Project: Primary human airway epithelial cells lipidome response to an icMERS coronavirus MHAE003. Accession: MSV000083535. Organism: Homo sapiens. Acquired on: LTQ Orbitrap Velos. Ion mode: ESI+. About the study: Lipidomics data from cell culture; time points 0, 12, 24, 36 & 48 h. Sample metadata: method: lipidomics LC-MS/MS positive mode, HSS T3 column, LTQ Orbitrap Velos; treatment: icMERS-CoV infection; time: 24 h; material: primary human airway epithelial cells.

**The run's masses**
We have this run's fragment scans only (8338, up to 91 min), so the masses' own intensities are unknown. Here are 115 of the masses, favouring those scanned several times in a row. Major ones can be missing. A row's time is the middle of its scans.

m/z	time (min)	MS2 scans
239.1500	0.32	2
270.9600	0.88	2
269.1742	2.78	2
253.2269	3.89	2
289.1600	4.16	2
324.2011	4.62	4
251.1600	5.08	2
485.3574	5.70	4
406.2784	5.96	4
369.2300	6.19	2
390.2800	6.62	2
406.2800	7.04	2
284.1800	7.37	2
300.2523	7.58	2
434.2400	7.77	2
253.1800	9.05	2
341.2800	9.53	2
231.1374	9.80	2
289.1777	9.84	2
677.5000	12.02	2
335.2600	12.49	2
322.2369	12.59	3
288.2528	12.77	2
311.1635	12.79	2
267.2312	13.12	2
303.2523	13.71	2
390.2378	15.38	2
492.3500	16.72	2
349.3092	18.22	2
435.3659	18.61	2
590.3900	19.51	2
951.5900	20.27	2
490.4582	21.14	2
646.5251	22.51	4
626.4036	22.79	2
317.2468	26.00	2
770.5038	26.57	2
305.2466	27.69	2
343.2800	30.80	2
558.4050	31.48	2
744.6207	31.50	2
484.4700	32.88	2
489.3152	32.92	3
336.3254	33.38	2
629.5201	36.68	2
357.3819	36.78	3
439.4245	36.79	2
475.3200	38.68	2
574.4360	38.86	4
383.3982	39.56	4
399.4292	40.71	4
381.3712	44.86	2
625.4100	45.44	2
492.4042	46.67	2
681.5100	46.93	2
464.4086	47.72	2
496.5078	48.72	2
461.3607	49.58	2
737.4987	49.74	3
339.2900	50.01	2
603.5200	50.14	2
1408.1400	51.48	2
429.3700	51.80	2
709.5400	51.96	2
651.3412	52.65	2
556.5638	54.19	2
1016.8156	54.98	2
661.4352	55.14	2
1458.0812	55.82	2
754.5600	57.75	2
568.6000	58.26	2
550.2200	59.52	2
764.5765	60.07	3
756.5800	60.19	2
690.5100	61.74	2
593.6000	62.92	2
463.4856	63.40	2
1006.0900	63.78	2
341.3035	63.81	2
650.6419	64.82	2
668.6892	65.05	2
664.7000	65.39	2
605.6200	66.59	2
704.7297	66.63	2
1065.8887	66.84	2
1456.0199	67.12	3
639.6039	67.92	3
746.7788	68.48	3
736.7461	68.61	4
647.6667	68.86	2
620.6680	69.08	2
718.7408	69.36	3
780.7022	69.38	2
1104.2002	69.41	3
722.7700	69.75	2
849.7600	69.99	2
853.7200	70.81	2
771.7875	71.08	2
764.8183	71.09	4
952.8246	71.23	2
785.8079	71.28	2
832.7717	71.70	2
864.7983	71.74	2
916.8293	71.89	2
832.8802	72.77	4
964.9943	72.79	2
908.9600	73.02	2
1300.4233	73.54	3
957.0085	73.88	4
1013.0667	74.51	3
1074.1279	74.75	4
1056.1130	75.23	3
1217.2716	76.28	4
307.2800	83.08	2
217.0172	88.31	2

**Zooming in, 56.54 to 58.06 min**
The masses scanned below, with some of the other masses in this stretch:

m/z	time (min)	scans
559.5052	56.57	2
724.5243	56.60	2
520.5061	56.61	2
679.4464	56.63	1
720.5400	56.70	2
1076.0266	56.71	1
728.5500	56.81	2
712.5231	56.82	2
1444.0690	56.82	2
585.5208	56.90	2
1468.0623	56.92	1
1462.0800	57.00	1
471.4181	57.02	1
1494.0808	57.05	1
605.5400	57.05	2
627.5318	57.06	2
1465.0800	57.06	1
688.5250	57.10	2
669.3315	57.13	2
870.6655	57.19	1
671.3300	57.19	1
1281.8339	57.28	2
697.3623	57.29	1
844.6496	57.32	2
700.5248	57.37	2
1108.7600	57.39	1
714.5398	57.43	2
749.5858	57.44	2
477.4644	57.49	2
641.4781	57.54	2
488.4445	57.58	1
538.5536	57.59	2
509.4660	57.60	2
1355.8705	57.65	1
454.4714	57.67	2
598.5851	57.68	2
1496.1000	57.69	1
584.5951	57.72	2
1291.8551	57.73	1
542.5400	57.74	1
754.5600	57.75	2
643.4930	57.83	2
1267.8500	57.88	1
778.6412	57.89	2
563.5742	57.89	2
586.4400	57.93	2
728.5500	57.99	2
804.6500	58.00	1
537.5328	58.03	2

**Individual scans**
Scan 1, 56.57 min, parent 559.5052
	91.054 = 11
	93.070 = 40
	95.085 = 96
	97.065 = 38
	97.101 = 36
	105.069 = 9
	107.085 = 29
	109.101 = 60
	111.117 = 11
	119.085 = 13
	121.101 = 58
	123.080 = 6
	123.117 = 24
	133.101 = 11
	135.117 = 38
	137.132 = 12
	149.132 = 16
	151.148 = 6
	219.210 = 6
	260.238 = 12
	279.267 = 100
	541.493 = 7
Ion formula probably C37H67O3+. Another ion of the same compound would help confirm this.
Peak formulas, by exact mass:
  541.493 C37H65O2+ (loss of H2O)
  279.267 C19H35O+
  219.210 C16H27+
  151.148 C11H19+
  149.132 C11H17+
  137.132 C10H17+
  135.117 C10H15+
  133.101 C10H13+
  123.117 C9H15+
  123.080 C8H11O+
  121.101 C9H13+
  119.085 C9H11+
  111.117 C8H15+
  109.101 C8H13+
  107.085 C8H11+
  105.069 C8H9+
  97.101 C7H13+
  97.065 C6H9O+
  95.085 C7H11+
  93.070 C7H9+
  91.054 C7H7+

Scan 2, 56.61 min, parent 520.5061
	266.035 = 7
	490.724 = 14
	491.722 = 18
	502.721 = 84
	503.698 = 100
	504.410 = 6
Ion formula C34H66NO2+; adduct and structure open. This scan alone may not settle the call. Some main peaks are unassigned, so the spectrum may be mixed.

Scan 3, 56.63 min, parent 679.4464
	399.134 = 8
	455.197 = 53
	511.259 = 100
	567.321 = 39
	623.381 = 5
C42H64O5P+; most likely C42H63O5P as [M+H]+. No structure assigned. Class: Organic phosphoric acids and derivatives.
Peak formulas, by exact mass:
  623.381 C38H56O5P+ (loss of C4H8)
  567.321 C34H48O5P+ (loss of C8H16)
  511.259 C30H40O5P+ (loss of C12H24)
  455.197 C26H32O5P+
  399.134 C22H24O5P+

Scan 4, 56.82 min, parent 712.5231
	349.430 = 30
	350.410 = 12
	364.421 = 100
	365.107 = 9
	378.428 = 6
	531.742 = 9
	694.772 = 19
Ion formula C40H75NO7P+; adduct and structure open. This scan alone may not settle the call. Some main peaks are unassigned, so the spectrum may be mixed.

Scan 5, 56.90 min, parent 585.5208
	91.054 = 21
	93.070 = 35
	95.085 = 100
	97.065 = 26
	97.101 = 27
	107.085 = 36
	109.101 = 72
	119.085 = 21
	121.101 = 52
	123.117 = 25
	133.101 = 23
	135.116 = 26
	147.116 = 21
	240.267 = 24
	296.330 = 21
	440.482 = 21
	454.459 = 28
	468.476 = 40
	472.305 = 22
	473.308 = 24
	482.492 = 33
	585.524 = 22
Ion formula probably C39H69O3+. Another ion of the same compound would help confirm this.
Peak formulas, by exact mass:
  585.524 precursor
  147.116 C11H15+
  135.116 C10H15+
  133.101 C10H13+
  123.117 C9H15+
  121.101 C9H13+
  119.085 C9H11+
  109.101 C8H13+
  107.085 C8H11+
  97.101 C7H13+
  97.065 C6H9O+
  95.085 C7H11+
  93.070 C7H9+
  91.054 C7H7+

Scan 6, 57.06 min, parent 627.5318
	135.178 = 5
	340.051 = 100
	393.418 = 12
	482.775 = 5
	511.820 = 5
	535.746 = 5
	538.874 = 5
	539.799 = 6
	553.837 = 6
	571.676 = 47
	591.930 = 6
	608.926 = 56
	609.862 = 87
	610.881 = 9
Ion formula C41H71O4+; adduct and structure open. This scan alone may not settle the call.

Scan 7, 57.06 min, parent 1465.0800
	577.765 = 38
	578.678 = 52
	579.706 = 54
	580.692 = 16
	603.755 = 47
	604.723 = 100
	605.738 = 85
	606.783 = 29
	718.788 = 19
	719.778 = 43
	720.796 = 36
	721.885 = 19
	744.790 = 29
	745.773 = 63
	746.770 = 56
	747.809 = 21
Ion formula probably C82H152N3O14P2+. Another ion of the same compound would help confirm this. Some main peaks are unassigned, so the spectrum may be mixed.

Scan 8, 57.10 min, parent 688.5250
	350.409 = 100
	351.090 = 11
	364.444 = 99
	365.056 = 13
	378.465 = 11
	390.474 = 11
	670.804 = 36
Ion formula probably C38H75NO7P+. Some main peaks are unassigned, so the spectrum may be mixed.

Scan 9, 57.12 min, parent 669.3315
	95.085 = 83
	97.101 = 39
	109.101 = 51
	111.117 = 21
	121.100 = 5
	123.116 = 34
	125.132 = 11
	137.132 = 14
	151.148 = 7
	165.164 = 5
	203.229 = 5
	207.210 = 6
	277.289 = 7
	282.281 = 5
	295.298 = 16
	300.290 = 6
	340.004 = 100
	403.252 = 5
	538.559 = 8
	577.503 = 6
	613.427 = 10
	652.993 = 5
Low-mass fragments fit 151.148 C11H19+, 137.132 C10H17+, 125.132 C9H17+, 123.116 C9H15+, 111.117 C8H15+, 109.101 C8H13+, 97.101 C7H13+, 95.085 C7H11+. No formula scored well. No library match.

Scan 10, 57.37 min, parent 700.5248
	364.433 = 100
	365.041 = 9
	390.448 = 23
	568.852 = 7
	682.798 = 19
Ion formula probably C39H75NO7P+. This scan alone may not settle the call. Some main peaks are unassigned, so the spectrum may be mixed.

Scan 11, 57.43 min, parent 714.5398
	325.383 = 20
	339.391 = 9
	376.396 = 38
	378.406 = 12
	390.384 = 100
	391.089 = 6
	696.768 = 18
C40H77NO7P+; most likely C40H76NO7P as [M+H]+. No structure assigned. This scan alone may not settle the call.
Peak formulas, by exact mass:
  378.406 C26H52N+
  376.396 C26H50N+
  325.383 C23H49+

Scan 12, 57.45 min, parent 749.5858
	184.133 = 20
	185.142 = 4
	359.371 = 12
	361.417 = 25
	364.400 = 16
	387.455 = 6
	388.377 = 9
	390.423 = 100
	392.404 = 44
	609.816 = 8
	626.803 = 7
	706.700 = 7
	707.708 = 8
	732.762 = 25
Tentatively the lipid HexCer 34:1;O4 (C40H77NO10, [M+NH4]+).

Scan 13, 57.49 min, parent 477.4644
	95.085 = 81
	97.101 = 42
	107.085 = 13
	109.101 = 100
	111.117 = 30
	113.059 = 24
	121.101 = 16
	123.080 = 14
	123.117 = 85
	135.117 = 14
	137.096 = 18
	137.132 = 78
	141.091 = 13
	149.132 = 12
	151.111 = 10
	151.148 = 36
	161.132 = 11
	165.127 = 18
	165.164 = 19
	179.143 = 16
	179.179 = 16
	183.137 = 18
C32H61O2+; most likely C32H60O2 as [M+H]+. No structure assigned.
Peak formulas, by exact mass:
  183.137 C11H19O2+
  179.179 C13H23+
  179.143 C12H19O+
  165.164 C12H21+
  165.127 C11H17O+
  161.132 C12H17+
  151.148 C11H19+
  151.111 C10H15O+
  149.132 C11H17+
  141.091 C8H13O2+
  137.132 C10H17+
  137.096 C9H13O+
  135.117 C10H15+
  123.117 C9H15+
  123.080 C8H11O+
  121.101 C9H13+
  113.059 C6H9O2+
  111.117 C8H15+
  109.101 C8H13+
  107.085 C8H11+
  97.101 C7H13+
  95.085 C7H11+

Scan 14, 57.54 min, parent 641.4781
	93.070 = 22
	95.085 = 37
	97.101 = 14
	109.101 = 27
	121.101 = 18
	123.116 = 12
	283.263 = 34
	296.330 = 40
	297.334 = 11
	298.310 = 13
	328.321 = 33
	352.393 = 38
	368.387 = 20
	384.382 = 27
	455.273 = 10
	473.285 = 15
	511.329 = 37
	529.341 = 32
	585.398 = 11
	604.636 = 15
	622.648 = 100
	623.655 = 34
Low-mass fragments fit 123.116 C9H15+, 121.101 C9H13+, 109.101 C8H13+, 97.101 C7H13+, 95.085 C7H11+, 93.070 C7H9+. No formula scored well. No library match.

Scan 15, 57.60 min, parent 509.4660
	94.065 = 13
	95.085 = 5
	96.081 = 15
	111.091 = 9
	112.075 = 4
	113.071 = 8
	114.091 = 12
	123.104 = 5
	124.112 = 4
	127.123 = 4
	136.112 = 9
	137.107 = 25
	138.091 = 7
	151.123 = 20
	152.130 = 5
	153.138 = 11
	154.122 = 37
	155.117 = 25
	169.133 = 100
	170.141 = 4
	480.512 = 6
Low-mass fragments fit 153.138 C9H17N2+, 151.123 C9H15N2+, 137.107 C8H13N2+, 136.112 C9H14N+, 113.071 C5H9N2O+, 111.091 C6H11N2+, 96.081 C6H10N+, 94.065 C6H8N+. Candidate ion formulas, none certain: C31H61N2O3+ 0.43. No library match.

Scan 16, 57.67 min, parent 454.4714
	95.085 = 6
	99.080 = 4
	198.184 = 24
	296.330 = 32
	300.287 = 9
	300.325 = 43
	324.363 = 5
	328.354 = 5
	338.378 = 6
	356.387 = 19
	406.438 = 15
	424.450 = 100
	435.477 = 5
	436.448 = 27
Low-mass fragments fit 95.085 C7H11+. Candidate ion formulas, none certain: C28H60N3O+ 0.31. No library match.

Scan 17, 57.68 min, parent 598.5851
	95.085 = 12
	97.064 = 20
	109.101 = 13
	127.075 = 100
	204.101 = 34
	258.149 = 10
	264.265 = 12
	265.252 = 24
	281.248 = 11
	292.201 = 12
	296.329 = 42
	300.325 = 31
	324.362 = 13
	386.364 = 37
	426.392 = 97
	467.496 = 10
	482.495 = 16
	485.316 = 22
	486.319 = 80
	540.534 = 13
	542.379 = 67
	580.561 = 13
Low-mass fragments fit 109.101 C8H13+, 95.085 C7H11+. No formula scored well. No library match.

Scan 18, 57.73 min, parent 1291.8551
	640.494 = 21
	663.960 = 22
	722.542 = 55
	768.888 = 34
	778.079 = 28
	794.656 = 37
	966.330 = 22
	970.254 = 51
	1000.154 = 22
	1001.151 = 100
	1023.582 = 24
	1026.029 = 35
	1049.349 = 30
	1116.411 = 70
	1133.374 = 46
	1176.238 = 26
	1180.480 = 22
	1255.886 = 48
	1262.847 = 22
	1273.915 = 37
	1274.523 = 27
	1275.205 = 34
Precursor loses HCl to 1255.886. No formula scored well. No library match.

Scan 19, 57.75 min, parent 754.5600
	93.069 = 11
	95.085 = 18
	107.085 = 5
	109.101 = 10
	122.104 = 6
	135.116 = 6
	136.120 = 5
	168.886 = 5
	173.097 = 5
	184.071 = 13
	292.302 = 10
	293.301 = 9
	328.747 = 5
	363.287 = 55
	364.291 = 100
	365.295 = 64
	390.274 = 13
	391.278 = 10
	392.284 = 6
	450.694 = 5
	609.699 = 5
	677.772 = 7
Low-mass fragments fit 135.116 C10H15+, 109.101 C8H13+, 107.085 C8H11+, 95.085 C7H11+, 93.069 C7H9+. No formula scored well. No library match.

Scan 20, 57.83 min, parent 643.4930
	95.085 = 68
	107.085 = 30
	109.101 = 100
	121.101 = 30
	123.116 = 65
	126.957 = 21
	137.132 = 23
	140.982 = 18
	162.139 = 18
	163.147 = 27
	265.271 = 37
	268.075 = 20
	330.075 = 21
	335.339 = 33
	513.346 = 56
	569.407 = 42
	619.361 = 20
Ion formula probably C40H67O6+. This scan alone may not settle the call.
Peak formulas, by exact mass:
  163.147 C12H19+
  137.132 C10H17+
  123.116 C9H15+
  121.101 C9H13+
  109.101 C8H13+
  107.085 C8H11+
  95.085 C7H11+

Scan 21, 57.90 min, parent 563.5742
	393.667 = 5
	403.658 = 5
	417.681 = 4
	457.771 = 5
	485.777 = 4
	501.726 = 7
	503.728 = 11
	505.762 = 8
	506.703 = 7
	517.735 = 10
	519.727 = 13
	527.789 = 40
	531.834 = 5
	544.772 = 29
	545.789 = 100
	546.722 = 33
Ion formula C38H75O2+; adduct and structure open. This scan alone may not settle the call.

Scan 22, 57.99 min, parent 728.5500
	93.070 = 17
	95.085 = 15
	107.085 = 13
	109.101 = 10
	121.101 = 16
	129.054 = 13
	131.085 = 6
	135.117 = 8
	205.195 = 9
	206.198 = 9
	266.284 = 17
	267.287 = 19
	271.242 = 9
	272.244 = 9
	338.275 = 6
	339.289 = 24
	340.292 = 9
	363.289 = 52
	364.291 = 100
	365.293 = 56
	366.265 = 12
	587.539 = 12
Low-mass fragments fit 135.117 C10H15+, 131.085 C10H11+, 121.101 C9H13+, 109.101 C8H13+, 107.085 C8H11+, 95.085 C7H11+, 93.070 C7H9+. No formula scored well. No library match.

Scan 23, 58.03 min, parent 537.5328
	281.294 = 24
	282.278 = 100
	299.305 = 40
Likely N-[2-(hexadecanoylamino)ethyl]hexadecanamide, CCCCCCCCCCCCCCCC(=O)NCCNC(=O)CCCCCCCCCCCCCCC or a close isomer (C34H68N2O2, [M+H]+).
Peak formulas, by exact mass:
  299.305 C18H39N2O+
  282.278 C18H36NO+
  281.294 C18H37N2+

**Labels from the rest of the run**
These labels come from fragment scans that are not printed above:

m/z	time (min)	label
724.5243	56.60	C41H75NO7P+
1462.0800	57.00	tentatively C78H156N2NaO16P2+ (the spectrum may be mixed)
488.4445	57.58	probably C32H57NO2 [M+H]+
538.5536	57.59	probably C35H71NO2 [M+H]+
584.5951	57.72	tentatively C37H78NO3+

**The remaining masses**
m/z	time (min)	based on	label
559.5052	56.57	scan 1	tentatively C37H67O3+
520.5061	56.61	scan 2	probably C34H66NO2+ (the spectrum may be mixed)
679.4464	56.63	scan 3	probably C42H63O5P [M+H]+
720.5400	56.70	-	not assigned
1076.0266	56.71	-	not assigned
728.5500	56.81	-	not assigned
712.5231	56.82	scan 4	probably C40H75NO7P+ (the spectrum may be mixed)
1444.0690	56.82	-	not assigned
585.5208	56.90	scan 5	tentatively C39H69O3+
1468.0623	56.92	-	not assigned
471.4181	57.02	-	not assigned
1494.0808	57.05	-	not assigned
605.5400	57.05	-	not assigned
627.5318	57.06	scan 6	probably C41H71O4+
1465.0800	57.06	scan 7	tentatively C82H152N3O14P2+ (the spectrum may be mixed)
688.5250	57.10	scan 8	tentatively C38H75NO7P+ (the spectrum may be mixed)
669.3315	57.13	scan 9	not assigned
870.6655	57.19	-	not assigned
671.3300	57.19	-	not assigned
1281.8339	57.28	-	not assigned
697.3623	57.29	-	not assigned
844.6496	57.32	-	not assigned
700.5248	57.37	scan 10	tentatively C39H75NO7P+ (the spectrum may be mixed)
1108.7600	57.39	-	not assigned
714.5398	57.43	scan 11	probably C40H76NO7P [M+H]+
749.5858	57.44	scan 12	tentatively HexCer 34:1;O4, C40H77NO10 [M+NH4]+
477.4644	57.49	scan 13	probably C32H60O2 [M+H]+
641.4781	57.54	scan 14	not assigned
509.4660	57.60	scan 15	not assigned
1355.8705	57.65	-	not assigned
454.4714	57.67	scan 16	not assigned
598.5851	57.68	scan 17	not assigned
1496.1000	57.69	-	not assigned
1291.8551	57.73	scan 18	not assigned
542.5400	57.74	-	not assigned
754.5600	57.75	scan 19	not assigned
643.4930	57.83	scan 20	tentatively C40H67O6+
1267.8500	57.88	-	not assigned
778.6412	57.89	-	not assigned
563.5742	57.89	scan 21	probably C38H75O2+
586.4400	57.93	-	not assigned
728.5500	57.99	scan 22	not assigned
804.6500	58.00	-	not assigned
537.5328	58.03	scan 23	likely N-[2-(hexadecanoylamino)ethyl]hexadecanamide or an isomer, C34H68N2O2 [M+H]+, usually a lab contaminant